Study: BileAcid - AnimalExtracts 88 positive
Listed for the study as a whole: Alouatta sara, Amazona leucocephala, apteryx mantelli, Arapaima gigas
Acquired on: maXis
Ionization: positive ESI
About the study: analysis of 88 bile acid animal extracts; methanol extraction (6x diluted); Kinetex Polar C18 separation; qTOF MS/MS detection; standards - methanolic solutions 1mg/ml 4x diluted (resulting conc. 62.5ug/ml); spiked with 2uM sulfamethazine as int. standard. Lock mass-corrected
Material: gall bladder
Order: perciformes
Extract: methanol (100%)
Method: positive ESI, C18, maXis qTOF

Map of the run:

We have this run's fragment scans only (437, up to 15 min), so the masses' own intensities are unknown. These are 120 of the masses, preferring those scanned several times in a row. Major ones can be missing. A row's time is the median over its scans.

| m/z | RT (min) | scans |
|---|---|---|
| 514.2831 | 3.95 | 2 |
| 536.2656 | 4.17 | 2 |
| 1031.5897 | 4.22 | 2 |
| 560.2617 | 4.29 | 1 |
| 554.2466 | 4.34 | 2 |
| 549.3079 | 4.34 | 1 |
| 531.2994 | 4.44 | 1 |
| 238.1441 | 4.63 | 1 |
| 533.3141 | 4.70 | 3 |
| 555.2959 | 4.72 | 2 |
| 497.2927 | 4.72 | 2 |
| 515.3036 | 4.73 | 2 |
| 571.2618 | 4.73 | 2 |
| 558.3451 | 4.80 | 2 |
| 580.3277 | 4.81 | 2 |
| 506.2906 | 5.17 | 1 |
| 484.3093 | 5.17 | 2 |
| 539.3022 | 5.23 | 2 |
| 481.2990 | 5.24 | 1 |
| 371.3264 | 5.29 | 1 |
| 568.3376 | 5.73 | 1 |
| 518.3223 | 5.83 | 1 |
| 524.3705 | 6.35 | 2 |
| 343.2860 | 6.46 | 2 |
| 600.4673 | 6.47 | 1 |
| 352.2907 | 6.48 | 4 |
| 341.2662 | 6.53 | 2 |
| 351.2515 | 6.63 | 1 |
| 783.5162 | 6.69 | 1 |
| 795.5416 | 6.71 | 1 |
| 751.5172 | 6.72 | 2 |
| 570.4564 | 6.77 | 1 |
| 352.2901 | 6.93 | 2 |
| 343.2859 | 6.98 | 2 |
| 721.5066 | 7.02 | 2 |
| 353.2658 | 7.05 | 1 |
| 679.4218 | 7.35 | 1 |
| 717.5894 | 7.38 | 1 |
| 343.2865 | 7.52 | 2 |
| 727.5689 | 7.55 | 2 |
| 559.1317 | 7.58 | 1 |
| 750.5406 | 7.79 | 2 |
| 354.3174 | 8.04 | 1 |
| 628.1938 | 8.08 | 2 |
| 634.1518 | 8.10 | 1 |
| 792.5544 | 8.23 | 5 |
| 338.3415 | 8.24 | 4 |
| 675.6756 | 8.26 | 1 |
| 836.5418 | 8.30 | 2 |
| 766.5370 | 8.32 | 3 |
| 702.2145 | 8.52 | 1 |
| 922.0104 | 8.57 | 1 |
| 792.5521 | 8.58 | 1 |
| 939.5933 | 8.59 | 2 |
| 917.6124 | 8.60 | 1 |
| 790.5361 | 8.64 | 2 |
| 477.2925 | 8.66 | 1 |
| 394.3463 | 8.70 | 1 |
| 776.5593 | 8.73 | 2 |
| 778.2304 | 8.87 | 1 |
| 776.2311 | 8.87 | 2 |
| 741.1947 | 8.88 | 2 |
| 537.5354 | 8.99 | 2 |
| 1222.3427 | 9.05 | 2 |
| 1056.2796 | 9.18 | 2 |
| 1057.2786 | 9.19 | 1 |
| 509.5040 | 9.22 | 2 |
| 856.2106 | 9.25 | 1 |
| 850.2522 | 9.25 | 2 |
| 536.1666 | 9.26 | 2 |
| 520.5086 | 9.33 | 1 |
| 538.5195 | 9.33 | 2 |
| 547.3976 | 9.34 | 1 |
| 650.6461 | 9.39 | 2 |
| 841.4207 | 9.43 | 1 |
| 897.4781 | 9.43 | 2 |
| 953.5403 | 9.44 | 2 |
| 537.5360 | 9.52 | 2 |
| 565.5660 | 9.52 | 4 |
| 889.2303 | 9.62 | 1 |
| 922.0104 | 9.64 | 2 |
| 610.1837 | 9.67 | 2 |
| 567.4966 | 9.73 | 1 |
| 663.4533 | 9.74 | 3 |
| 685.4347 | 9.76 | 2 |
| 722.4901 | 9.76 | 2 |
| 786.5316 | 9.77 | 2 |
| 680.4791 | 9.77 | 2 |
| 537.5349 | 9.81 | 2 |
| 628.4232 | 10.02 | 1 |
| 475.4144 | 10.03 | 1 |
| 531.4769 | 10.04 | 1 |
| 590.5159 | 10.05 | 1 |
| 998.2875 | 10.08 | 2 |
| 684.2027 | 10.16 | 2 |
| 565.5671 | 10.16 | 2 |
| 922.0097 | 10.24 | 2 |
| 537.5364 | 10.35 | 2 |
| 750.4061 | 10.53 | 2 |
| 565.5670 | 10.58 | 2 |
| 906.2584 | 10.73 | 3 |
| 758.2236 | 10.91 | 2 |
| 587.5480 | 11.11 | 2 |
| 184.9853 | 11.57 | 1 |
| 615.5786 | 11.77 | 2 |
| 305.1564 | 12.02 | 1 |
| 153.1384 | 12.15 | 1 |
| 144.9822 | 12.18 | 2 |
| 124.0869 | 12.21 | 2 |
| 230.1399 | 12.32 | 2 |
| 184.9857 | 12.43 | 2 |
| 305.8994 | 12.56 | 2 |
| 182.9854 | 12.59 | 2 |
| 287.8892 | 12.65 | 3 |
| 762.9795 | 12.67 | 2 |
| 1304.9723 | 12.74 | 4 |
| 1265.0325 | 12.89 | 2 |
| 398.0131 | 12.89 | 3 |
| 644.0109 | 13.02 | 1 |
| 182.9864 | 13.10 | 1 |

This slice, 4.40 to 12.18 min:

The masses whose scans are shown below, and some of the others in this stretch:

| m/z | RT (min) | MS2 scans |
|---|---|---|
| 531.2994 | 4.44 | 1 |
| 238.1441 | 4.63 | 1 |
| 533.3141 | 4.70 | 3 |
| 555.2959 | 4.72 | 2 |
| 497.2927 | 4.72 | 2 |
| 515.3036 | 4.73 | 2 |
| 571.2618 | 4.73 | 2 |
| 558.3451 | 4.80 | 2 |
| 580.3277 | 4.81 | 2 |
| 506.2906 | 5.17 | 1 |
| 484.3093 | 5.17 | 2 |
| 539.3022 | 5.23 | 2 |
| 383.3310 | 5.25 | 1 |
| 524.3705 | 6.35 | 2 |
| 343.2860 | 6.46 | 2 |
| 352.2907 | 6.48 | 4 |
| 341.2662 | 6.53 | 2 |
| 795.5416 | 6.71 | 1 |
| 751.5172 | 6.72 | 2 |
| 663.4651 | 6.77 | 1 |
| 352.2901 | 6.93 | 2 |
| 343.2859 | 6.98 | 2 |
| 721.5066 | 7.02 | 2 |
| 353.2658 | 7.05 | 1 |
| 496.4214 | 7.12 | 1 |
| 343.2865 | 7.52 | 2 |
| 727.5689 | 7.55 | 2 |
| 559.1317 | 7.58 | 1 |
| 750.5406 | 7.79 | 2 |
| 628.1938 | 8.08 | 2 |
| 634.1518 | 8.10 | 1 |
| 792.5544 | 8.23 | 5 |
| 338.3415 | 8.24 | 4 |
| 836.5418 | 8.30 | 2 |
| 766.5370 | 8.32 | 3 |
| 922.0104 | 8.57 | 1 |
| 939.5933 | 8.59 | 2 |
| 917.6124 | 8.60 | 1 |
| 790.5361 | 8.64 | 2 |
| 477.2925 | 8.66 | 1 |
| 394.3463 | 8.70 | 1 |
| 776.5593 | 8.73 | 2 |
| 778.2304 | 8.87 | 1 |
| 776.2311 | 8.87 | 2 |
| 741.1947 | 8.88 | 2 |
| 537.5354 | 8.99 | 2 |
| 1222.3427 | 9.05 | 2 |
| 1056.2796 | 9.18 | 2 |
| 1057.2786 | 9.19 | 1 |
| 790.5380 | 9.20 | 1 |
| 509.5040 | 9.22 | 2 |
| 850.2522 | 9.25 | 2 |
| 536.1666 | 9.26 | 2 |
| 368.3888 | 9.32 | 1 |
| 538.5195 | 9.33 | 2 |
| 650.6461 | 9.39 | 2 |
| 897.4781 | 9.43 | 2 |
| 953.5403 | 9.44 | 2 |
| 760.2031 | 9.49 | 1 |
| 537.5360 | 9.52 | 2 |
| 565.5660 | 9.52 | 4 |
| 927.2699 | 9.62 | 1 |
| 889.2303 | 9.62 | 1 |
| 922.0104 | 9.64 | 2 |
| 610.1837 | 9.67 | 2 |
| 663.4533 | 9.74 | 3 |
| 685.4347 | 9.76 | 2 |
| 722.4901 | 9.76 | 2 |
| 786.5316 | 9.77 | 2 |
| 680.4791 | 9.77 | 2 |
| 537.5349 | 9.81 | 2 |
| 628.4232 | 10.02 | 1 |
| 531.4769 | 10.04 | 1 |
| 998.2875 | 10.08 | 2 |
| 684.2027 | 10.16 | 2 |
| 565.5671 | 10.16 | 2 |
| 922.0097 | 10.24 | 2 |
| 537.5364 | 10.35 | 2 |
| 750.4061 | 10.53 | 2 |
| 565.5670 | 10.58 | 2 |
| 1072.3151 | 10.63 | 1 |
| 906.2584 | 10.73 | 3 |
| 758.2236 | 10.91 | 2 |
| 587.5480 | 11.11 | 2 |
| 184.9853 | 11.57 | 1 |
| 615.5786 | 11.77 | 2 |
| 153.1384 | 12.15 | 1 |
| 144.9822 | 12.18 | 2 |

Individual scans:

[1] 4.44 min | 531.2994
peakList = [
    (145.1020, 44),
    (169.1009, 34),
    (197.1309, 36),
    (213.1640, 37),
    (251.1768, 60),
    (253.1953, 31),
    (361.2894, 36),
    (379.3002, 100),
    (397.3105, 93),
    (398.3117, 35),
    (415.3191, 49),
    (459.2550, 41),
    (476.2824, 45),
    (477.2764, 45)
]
Composition C27H47O8S+; not identified further.

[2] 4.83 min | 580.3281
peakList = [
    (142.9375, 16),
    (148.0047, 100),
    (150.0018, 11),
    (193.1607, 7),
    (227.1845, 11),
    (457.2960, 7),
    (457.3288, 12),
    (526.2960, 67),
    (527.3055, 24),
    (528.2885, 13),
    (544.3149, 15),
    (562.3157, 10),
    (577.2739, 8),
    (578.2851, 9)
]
C29H51NNaO7S+; most likely C29H51NO7S as [M+Na]+. No structure assigned. (p = 0.83). Class: Steroids and steroid derivatives.
Chance of each structure for C29H51NO7S [M+Na]+: CC(CCCC(C)C1CCC2C3C(O)CC4CC(O)CCC4(C)C3CC(O)C12C)C(=O)NCCS(=O)(=O)O 10%; CC(CCCC(C)C1CCC2C3C(O)CC4CC(O)CC(O)C4(C)C3CCC12C)C(=O)NCCS(=O)(=O)O 4%; something else 86%
Fragment ions: 562.3157 C29H49NNaO6S+ (loss of H2O); 527.3055 C28H47O7S+ (loss of CH4NNa); 457.3288 C27H46NaO4+; 148.0047 C2H7NNaO3S+

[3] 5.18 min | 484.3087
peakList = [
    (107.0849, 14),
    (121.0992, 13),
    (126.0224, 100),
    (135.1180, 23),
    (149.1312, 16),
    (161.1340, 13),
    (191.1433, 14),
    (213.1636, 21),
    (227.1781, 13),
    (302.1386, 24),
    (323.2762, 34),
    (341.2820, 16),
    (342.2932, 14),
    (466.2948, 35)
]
Ion formula probably C26H46NO5S+. Another ion of the same compound would help confirm this.

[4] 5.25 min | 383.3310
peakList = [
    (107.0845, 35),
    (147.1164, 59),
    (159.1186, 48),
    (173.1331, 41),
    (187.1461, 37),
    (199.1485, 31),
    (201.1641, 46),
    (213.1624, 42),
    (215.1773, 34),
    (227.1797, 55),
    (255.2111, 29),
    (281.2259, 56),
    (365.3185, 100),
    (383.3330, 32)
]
C27H43O+; most likely C27H46O3 as [M+H-2H2O]+. No structure assigned. (p = 0.78). Class: Steroids and steroid derivatives.
Chance of each structure for C27H46O3 [M+H-2H2O]+: CC(C)=CCCC(C)C1CCC2C3C(O)CC4CC(O)CCC4(C)C3CC(O)C12C 11%; something else 89%
Fragment ions: 383.3330 C27H43O+ (precursor); 281.2259 C21H29+; 255.2111 C19H27+; 227.1797 C17H23+; 201.1641 C15H21+; 199.1485 C15H19+; 173.1331 C13H17+; 147.1164 C11H15+

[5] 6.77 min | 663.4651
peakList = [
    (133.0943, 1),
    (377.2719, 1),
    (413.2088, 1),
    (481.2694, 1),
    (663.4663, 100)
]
Ion formula probably C33H68NaO11+. Another ion of the same compound would help confirm this.

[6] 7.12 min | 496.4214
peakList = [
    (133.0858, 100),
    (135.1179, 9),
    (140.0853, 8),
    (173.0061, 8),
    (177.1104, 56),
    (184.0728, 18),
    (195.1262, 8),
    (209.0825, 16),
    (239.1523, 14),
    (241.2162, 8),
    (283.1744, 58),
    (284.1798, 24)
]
[M+NH4]+ of C26H54O7; a weak lead is 3,6,9,12,15,18-Hexaoxadotriacontan-1-ol, CCCCCCCCCCCCCCOCCOCCOCCOCCOCCOCCO or something close to it. (p = 0.50). Class: Organooxygen compounds.
Chance of each structure for C26H54O7 [M+NH4]+: 3,6,9,12,15,18-Hexaoxadotriacontan-1-ol, CCCCCCCCCCCCCCOCCOCCOCCOCCOCCOCCO 43%; CCCCCCCCCCCCC(C)OCCOCCOCCOCCOCCOCCO (in silico) 7%; something else 50%
Fragment ions: 283.1744 C12H27O7+; 241.2162 C15H29O2+; 135.1179 C10H15+

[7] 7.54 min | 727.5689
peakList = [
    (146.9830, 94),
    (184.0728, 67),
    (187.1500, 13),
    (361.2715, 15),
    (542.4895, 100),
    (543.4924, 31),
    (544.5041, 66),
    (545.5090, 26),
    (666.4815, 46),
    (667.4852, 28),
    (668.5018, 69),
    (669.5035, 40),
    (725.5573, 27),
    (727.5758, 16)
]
C39H81N2NaO6P+; most likely C39H81N2O6P as [M+Na]+. No structure assigned.

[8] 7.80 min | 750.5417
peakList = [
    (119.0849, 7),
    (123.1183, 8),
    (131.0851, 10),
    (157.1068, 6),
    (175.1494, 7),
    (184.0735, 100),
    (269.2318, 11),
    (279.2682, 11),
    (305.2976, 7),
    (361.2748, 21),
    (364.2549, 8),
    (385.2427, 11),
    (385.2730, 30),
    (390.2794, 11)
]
Ion formula probably C43H77NO7P+. (p = 0.76). Class: Glycerophospholipids.
Fragment ions: 390.2794 C27H36NO+; 385.2730 C25H37O3+; 361.2748 C23H37O3+; 279.2682 C19H35O+; 184.0735 C5H15NO4P+; 131.0851 C10H11+; 119.0849 C9H11+

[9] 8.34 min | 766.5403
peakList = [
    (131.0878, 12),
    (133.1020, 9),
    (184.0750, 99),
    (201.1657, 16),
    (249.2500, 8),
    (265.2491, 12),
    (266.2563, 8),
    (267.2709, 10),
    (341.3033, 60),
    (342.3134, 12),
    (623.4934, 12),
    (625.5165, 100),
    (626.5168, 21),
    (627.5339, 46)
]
Composition C43H77NO8P+; not identified further.

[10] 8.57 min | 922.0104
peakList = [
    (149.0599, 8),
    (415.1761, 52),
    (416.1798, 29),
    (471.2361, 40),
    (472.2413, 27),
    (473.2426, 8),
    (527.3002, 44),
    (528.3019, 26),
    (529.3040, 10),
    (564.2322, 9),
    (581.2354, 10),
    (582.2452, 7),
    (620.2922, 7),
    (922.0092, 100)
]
Likely siloxane background ion. A better scan would help confirm this. (p = 0.93)

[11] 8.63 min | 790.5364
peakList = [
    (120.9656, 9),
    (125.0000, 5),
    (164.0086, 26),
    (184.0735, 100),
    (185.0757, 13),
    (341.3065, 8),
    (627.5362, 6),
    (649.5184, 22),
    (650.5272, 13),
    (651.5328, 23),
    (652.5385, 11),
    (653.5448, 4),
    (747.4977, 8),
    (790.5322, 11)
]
Ion formula probably C45H77NO8P+. (p = 0.71). Class: Glycerophospholipids.
Fragment ions: 790.5322 C45H77NO8P+ (precursor); 747.4977 C43H72O8P+ (loss of C2H5N); 651.5328 C43H71O4+; 650.5272 C39H73NO4P+; 649.5184 C43H69O4+; 627.5362 C41H71O4+; 184.0735 C5H15NO4P+; 125.0000 C2H6O4P+

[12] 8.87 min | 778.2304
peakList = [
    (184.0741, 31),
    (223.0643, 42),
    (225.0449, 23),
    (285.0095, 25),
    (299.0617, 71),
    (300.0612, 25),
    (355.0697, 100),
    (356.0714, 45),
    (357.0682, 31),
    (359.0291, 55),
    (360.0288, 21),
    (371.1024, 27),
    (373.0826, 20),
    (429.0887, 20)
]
Likely siloxane background ion. (p = 0.95)

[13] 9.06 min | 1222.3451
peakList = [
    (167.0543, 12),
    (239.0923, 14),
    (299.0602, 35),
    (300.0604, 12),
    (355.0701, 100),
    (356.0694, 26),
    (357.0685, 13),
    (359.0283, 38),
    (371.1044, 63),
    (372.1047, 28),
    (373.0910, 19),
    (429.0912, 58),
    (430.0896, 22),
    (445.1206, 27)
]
Likely siloxane background ion. (p = 0.95)

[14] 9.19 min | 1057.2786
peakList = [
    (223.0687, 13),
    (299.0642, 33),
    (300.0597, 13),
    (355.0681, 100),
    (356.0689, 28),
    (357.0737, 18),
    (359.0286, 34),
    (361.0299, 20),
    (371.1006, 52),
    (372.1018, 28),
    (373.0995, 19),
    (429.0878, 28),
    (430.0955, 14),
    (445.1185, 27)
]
Likely siloxane background ion. (p = 0.95)

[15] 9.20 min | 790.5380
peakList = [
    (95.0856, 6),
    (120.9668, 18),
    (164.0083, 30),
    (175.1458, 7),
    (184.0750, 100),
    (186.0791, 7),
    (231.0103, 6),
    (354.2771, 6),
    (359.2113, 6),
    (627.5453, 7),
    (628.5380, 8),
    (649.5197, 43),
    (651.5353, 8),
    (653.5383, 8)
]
Ion formula probably C45H77NO8P+. (p = 0.71). Class: Glycerophospholipids.
Fragment ions: 651.5353 C43H71O4+; 649.5197 C43H69O4+; 354.2771 C17H41NO4P+; 184.0750 C12H10NO+; 95.0856 C7H11+

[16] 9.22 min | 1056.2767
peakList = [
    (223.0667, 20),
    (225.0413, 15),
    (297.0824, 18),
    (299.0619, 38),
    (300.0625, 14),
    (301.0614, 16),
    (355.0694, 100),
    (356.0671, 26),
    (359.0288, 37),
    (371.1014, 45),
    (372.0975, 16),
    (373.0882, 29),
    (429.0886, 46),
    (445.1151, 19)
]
Likely siloxane background ion. (p = 0.95)

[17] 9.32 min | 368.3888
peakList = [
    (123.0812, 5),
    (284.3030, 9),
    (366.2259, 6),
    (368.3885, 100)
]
Ion formula probably C24H50NO+.

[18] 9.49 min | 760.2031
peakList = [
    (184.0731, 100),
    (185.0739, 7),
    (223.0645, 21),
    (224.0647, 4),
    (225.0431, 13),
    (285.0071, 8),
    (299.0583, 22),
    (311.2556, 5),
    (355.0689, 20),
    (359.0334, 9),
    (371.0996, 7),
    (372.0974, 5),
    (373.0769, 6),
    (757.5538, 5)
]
Likely siloxane background ion. A better scan would help confirm this. (p = 0.93)

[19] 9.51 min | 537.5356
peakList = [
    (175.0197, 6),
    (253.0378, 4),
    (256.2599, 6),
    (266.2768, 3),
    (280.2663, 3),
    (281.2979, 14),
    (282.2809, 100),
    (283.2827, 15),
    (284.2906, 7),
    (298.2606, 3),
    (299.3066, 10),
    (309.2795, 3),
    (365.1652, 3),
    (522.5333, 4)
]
Composition C34H69N2O2+; not identified further. A better scan would help confirm this.

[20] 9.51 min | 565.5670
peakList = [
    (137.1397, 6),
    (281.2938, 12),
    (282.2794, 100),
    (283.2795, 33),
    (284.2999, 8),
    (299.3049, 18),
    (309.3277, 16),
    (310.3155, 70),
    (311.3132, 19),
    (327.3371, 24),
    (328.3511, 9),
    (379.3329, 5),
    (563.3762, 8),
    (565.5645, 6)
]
[M+H]+ of C36H72N2O2; probably N-[2-(hexadecanoylamino)ethyl]octadecanamide, CCCCCCCCCCCCCCCCCC(=O)NCCNC(=O)CCCCCCCCCCCCCCC or a near isomer. (p = 0.73). Class: Fatty Acyls. A better scan would help confirm this.
Fragment ions: 565.5645 C36H73N2O2+ (precursor); 327.3371 C20H43N2O+; 309.3277 C20H41N2+; 299.3049 C18H39N2O+; 282.2794 C18H36NO+

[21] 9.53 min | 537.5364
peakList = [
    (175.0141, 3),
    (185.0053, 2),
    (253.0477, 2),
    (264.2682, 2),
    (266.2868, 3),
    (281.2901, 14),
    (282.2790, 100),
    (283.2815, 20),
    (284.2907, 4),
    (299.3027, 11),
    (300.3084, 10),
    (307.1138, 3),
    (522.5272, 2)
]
C34H69N2O2+; most likely C34H68N2O2 as [M+H]+. No structure assigned. A better scan would help confirm this. (p = 0.80).
Chance of each structure for C34H68N2O2 [M+H]+: N-[2-(hexadecanoylamino)ethyl]hexadecanamide, CCCCCCCCCCCCCCCC(=O)NCCNC(=O)CCCCCCCCCCCCCCC 46%; something else 54%
Fragment ions: 282.2790 C18H36NO+

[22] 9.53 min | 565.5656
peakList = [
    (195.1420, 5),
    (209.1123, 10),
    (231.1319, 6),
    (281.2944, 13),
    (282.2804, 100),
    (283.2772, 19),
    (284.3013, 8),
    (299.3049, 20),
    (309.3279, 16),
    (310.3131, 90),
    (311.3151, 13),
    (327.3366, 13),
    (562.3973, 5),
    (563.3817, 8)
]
Composition C36H73N2O2+; not identified further. A better scan would help confirm this.

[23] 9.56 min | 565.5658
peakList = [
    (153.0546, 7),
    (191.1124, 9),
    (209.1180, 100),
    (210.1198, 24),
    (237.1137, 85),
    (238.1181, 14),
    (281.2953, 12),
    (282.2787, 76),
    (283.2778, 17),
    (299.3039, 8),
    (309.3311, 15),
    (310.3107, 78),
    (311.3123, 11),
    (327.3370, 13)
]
Composition C36H73N2O2+; not identified further.

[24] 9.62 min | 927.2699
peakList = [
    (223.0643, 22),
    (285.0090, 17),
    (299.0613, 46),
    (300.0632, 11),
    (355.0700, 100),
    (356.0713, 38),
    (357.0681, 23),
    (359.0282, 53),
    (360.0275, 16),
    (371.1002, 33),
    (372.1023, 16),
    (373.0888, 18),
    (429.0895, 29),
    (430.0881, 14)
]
Likely siloxane background ion. (p = 0.95)

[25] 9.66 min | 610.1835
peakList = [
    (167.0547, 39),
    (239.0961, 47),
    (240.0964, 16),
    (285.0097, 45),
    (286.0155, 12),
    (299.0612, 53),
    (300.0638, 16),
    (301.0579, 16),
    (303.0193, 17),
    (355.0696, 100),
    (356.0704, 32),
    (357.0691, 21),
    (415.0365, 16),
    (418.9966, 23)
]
Likely siloxane background ion. A better scan would help confirm this. (p = 0.93)

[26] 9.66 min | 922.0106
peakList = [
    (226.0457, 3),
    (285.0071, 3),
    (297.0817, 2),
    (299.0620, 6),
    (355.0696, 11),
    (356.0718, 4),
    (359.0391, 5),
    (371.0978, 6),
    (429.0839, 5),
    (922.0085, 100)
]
Likely siloxane background ion. (p = 0.95)

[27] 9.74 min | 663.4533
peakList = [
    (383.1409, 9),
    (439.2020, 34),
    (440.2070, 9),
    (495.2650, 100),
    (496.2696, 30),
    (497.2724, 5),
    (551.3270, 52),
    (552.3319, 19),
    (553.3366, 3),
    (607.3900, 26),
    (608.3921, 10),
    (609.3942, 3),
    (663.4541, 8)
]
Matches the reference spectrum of Tris(2,4-di-tert-butylphenyl)phosphate. Formula C42H63O4P, ion [M+H]+, structure CC(C)(C)c1ccc(OP(=O)(Oc2ccc(C(C)(C)C)cc2C(C)(C)C)Oc2ccc(C(C)(C)C)cc2C(C)(C)C)c(C(C)(C)C)c1. (Organic phosphoric acids and derivatives).
Fragment ions: 663.4541 C42H64O4P+ (precursor); 607.3900 C38H56O4P+ (loss of C4H8); 551.3270 C34H48O4P+; 495.2650 C30H40O4P+; 439.2020 C26H32O4P+; 383.1409 C22H24O4P+

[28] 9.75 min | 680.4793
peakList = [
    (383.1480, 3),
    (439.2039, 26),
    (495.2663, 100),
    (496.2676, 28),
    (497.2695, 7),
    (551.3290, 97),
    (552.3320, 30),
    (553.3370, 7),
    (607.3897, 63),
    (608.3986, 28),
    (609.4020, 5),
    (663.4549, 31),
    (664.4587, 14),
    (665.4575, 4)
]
Appears at about the same time as scan 27, and together they fit one molecule, C42H63O4P, as [M+H]+ there and [M+NH4]+ here. [M+NH4]+ of C42H63O4P, probably Tris(2,4-di-tert-butylphenyl)phosphate, CC(C)(C)c1ccc(OP(=O)(Oc2ccc(C(C)(C)C)cc2C(C)(C)C)Oc2ccc(C(C)(C)C)cc2C(C)(C)C)c(C(C)(C)C)c1. (p = 0.80). Class: Organic phosphoric acids and derivatives.
Chance of each structure for C42H63O4P [M+NH4]+: Tris(2,4-di-tert-butylphenyl)phosphate, CC(C)(C)c1ccc(OP(=O)(Oc2ccc(C(C)(C)C)cc2C(C)(C)C)Oc2ccc(C(C)(C)C)cc2C(C)(C)C)c(C(C)(C)C)c1 80%; something else 20%
Fragment ions: 663.4549 C42H64O4P+ (loss of NH3); 608.3986 C38H57O4P+•; 607.3897 C38H56O4P+ (loss of C4H11N); 551.3290 C34H48O4P+; 495.2663 C30H40O4P+; 439.2039 C26H32O4P+

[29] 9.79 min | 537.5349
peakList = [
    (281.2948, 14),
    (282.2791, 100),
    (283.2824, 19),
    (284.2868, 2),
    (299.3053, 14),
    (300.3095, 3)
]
[M+H]+ of C34H68N2O2; a weak lead is N-[2-(hexadecanoylamino)ethyl]hexadecanamide, CCCCCCCCCCCCCCCC(=O)NCCNC(=O)CCCCCCCCCCCCCCC or something close to it. (p = 0.52). Class: Fatty Acyls.
Fragment ions: 299.3053 C18H39N2O+; 282.2791 C18H36NO+; 281.2948 C18H37N2+

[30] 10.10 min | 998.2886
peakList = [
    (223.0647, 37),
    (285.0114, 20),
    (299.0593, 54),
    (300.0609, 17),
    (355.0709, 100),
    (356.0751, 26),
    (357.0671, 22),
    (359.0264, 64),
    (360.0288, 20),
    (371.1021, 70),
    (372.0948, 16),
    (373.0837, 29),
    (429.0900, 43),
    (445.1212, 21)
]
Likely siloxane background ion. (p = 0.95)

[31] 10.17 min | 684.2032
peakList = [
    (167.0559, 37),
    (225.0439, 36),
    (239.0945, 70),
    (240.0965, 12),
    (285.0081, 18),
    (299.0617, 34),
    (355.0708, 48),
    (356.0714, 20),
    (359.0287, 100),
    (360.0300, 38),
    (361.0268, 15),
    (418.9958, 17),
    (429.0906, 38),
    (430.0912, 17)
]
Likely siloxane background ion. (p = 0.95)

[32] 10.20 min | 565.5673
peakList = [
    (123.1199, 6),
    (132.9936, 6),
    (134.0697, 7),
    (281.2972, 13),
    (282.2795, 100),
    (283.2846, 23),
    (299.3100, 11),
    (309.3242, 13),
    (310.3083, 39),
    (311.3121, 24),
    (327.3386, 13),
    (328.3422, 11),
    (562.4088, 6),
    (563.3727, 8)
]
Ion formula probably C36H73N2O2+. This spectrum alone may not be enough to confirm it.

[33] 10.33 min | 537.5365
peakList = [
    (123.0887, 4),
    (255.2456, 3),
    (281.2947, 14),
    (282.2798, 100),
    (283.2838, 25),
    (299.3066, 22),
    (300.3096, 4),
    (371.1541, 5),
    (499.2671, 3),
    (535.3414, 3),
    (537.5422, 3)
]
[M+H]+ of C34H68N2O2; a weak lead is N-[2-(hexadecanoylamino)ethyl]hexadecanamide, CCCCCCCCCCCCCCCC(=O)NCCNC(=O)CCCCCCCCCCCCCCC or something close to it. (p = 0.51). Class: Fatty Acyls.
Chance of each structure for C34H68N2O2 [M+H]+: N-[2-(hexadecanoylamino)ethyl]hexadecanamide, CCCCCCCCCCCCCCCC(=O)NCCNC(=O)CCCCCCCCCCCCCCC 39%; something else 61%
Fragment ions: 299.3066 C18H39N2O+; 282.2798 C18H36NO+; 281.2947 C18H37N2+

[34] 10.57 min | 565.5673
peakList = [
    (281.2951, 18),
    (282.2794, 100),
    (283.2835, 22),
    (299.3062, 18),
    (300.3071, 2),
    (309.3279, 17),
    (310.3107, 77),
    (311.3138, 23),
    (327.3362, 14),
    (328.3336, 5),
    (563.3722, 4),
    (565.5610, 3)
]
[M+H]+ of C36H72N2O2; probably N-[2-(hexadecanoylamino)ethyl]octadecanamide, CCCCCCCCCCCCCCCCCC(=O)NCCNC(=O)CCCCCCCCCCCCCCC or a near isomer. (p = 0.73). Class: Fatty Acyls.
Fragment ions: 565.5610 C36H73N2O2+ (precursor); 327.3362 C20H43N2O+; 310.3107 C20H40NO+; 299.3062 C18H39N2O+; 282.2794 C18H36NO+; 281.2951 C18H37N2+

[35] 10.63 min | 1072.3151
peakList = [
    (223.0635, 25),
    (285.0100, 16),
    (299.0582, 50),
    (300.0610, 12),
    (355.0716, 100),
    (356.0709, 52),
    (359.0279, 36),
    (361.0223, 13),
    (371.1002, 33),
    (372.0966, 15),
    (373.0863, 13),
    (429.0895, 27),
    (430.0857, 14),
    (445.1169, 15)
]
Likely siloxane background ion. (p = 0.95)

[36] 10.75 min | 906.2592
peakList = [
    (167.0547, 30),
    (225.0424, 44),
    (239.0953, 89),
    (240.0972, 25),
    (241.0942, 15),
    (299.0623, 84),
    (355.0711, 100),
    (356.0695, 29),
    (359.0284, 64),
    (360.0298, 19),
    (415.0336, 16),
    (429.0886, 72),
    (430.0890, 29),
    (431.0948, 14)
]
Likely siloxane background ion. (p = 0.95)

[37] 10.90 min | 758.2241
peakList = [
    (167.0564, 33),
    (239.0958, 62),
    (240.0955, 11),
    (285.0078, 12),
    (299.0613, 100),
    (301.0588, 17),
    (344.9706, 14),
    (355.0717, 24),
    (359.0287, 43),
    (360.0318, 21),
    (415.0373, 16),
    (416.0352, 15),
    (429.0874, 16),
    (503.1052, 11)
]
Likely siloxane background ion. (p = 0.95)

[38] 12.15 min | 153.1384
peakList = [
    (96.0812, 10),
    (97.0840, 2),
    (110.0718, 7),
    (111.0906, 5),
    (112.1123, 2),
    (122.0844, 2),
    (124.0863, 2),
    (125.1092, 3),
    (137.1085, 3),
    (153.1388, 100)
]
Composition C9H17N2+; not identified further. A better scan would help confirm this.

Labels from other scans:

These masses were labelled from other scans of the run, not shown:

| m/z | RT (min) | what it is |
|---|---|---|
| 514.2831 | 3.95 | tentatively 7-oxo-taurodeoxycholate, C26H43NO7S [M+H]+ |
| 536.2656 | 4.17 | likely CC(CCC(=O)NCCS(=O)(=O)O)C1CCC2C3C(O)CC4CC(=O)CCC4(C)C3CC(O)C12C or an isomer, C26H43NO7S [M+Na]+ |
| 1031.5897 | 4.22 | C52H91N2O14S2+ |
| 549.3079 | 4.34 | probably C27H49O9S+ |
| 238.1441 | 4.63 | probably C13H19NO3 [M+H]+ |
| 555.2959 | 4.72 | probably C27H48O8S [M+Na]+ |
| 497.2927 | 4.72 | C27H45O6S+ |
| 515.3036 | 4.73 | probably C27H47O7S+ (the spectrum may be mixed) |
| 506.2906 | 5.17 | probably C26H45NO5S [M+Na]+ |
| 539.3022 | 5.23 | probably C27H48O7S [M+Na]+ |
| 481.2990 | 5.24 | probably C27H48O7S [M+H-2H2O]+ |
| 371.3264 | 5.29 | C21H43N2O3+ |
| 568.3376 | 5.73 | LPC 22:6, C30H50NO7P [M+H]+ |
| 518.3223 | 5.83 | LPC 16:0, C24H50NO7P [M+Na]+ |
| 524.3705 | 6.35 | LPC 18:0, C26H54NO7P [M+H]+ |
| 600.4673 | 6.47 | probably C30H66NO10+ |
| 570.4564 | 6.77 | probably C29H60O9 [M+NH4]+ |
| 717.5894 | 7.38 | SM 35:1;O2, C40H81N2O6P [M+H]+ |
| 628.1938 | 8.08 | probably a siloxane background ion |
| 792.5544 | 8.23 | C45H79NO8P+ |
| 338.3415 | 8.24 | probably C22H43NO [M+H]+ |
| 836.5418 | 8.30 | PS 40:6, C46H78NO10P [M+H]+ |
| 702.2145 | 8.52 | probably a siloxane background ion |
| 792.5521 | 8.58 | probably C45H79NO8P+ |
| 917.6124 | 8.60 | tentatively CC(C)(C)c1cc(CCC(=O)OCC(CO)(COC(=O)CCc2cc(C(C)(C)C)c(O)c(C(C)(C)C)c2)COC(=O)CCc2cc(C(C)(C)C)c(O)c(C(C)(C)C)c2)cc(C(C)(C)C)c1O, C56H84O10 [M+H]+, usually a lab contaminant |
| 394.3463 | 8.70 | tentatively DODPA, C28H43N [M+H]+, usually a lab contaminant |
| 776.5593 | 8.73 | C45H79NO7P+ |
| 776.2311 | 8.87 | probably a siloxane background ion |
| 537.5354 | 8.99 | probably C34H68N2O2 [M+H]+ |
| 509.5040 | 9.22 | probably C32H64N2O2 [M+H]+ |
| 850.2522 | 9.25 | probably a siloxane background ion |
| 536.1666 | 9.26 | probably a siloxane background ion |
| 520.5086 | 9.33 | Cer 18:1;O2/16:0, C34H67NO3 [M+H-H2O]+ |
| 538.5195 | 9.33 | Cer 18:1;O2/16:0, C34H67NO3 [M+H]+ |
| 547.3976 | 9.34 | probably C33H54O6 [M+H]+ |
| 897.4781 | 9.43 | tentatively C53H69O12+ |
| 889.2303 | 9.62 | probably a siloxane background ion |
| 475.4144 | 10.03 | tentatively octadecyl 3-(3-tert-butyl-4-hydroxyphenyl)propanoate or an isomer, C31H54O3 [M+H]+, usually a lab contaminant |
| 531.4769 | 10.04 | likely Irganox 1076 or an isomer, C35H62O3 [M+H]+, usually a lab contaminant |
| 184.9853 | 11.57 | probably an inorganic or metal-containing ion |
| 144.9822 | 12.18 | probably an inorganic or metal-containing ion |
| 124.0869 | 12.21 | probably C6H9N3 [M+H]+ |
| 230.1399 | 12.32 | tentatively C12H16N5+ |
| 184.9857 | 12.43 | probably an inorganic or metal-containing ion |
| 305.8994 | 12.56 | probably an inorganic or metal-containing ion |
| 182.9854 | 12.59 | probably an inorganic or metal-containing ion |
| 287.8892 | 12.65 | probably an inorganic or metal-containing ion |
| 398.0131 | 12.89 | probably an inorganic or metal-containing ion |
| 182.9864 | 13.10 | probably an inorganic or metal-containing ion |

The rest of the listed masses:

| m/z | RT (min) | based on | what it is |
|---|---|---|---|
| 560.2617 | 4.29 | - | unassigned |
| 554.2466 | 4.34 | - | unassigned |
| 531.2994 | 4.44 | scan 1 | probably C27H47O8S+ |
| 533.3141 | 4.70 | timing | probably [M+H]+ of the molecule that gives 555.2959 (C27H48O8S) |
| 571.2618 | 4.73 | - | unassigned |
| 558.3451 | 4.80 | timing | probably [M+H]+ of the molecule that gives 580.3277 (C29H51NO7S) |
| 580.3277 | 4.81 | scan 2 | probably C29H51NO7S [M+Na]+ |
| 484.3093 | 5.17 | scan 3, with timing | probably [M+H]+ of the molecule that gives 506.2906 (C26H45NO5S) |
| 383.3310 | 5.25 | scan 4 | probably C27H46O3 [M+H-2H2O]+ |
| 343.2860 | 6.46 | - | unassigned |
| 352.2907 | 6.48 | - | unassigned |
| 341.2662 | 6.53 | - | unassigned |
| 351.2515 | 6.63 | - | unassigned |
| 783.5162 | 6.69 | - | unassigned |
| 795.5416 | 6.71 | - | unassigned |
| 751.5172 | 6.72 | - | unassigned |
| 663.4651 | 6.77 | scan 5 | tentatively C33H68NaO11+ |
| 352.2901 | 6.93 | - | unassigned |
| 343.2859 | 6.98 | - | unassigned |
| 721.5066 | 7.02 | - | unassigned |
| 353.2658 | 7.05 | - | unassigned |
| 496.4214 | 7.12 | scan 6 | tentatively 3,6,9,12,15,18-Hexaoxadotriacontan-1-ol or an isomer, C26H54O7 [M+NH4]+, usually a lab contaminant |
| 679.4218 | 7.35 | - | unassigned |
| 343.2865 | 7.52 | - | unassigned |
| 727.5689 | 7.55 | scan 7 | probably C39H81N2O6P [M+Na]+ |
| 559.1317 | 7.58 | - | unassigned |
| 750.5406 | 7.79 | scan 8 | tentatively C43H77NO7P+ |
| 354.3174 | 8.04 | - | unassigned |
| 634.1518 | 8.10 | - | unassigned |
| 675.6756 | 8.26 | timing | probably [2M+H]+ of the molecule that gives 338.3415 (C22H43NO) |
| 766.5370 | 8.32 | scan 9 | probably C43H77NO8P+ |
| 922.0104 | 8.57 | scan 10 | probably a siloxane background ion |
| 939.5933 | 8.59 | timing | probably [M+Na]+ of the molecule that gives 917.6124 (C56H84O10), usually a lab contaminant |
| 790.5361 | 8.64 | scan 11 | tentatively C45H77NO8P+ |
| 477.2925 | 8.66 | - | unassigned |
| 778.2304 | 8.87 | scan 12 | probably a siloxane background ion |
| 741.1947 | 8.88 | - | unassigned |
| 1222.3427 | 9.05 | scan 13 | probably a siloxane background ion |
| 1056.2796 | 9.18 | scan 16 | probably a siloxane background ion |
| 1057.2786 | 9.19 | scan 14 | probably a siloxane background ion |
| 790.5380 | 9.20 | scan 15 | tentatively C45H77NO8P+ |
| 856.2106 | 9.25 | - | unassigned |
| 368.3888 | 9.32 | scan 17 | tentatively C24H50NO+ |
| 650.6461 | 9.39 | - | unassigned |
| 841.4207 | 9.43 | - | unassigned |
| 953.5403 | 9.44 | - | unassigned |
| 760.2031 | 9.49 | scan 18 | probably a siloxane background ion |
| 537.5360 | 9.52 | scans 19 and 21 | probably C34H68N2O2 [M+H]+ |
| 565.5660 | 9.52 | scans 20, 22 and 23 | likely N-[2-(hexadecanoylamino)ethyl]octadecanamide or an isomer, C36H72N2O2 [M+H]+, usually a lab contaminant |
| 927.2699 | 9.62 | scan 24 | probably a siloxane background ion |
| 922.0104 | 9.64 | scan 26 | probably a siloxane background ion |
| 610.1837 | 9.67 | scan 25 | probably a siloxane background ion |
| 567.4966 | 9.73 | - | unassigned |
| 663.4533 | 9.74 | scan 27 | putatively Tris(2,4-di-tert-butylphenyl)phosphate, C42H63O4P [M+H]+, usually a lab contaminant |
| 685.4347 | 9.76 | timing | probably [M+Na]+ of the molecule that gives 663.4533 (putatively Tris(2,4-di-tert-butylphenyl)phosphate), usually a lab contaminant |
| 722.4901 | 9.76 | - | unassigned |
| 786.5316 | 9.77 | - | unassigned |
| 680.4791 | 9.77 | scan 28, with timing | probably [M+NH4]+ of the molecule that gives 663.4533 (putatively Tris(2,4-di-tert-butylphenyl)phosphate), usually a lab contaminant |
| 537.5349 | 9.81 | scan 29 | tentatively N-[2-(hexadecanoylamino)ethyl]hexadecanamide or an isomer, C34H68N2O2 [M+H]+, usually a lab contaminant |
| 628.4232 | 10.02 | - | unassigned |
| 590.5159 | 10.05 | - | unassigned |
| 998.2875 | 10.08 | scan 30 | probably a siloxane background ion |
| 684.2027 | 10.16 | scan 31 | probably a siloxane background ion |
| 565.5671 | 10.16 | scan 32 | tentatively C36H73N2O2+ |
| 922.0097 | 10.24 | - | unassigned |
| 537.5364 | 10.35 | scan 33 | tentatively N-[2-(hexadecanoylamino)ethyl]hexadecanamide or an isomer, C34H68N2O2 [M+H]+, usually a lab contaminant |
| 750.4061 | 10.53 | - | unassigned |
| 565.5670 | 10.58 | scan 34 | likely N-[2-(hexadecanoylamino)ethyl]octadecanamide or an isomer, C36H72N2O2 [M+H]+, usually a lab contaminant |
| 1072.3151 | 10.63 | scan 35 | probably a siloxane background ion |
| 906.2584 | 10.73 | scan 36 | probably a siloxane background ion |
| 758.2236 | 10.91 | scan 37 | probably a siloxane background ion |
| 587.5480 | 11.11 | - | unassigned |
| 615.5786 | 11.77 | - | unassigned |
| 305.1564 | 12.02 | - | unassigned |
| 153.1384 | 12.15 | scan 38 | probably C9H17N2+ |
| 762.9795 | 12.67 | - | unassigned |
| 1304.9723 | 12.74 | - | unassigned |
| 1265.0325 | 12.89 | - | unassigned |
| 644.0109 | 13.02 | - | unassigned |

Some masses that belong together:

- At 4.72 min, 2 masses probably come from one molecule, C27H48O8S: 555.2959 [M+Na]+ and 533.3141 [M+H]+.
- At 4.81 min, 2 masses probably come from one molecule, C29H51NO7S: 580.3277 [M+Na]+ and 558.3451 [M+H]+.
- At 5.17 min, 2 masses probably come from one molecule, C26H45NO5S: 506.2906 [M+Na]+ and 484.3093 [M+H]+.
- At 8.24 min, 2 masses probably come from one molecule, C22H43NO: 338.3415 [M+H]+ and 675.6756 [2M+H]+.
- At 8.60 min, 2 masses probably come from one molecule, tentatively CC(C)(C)c1cc(CCC(=O)OCC(CO)(COC(=O)CCc2cc(C(C)(C)C)c(O)c(C(C)(C)C)c2)COC(=O)CCc2cc(C(C)(C)C)c(O)c(C(C)(C)C)c2)cc(C(C)(C)C)c1O (C56H84O10), usually a lab contaminant: 917.6124 [M+H]+ and 939.5933 [M+Na]+.
- At 9.74 min, 3 masses probably come from one molecule, putatively Tris(2,4-di-tert-butylphenyl)phosphate (C42H63O4P), usually a lab contaminant: 663.4533 [M+H]+, 685.4347 [M+Na]+ and 680.4791 [M+NH4]+.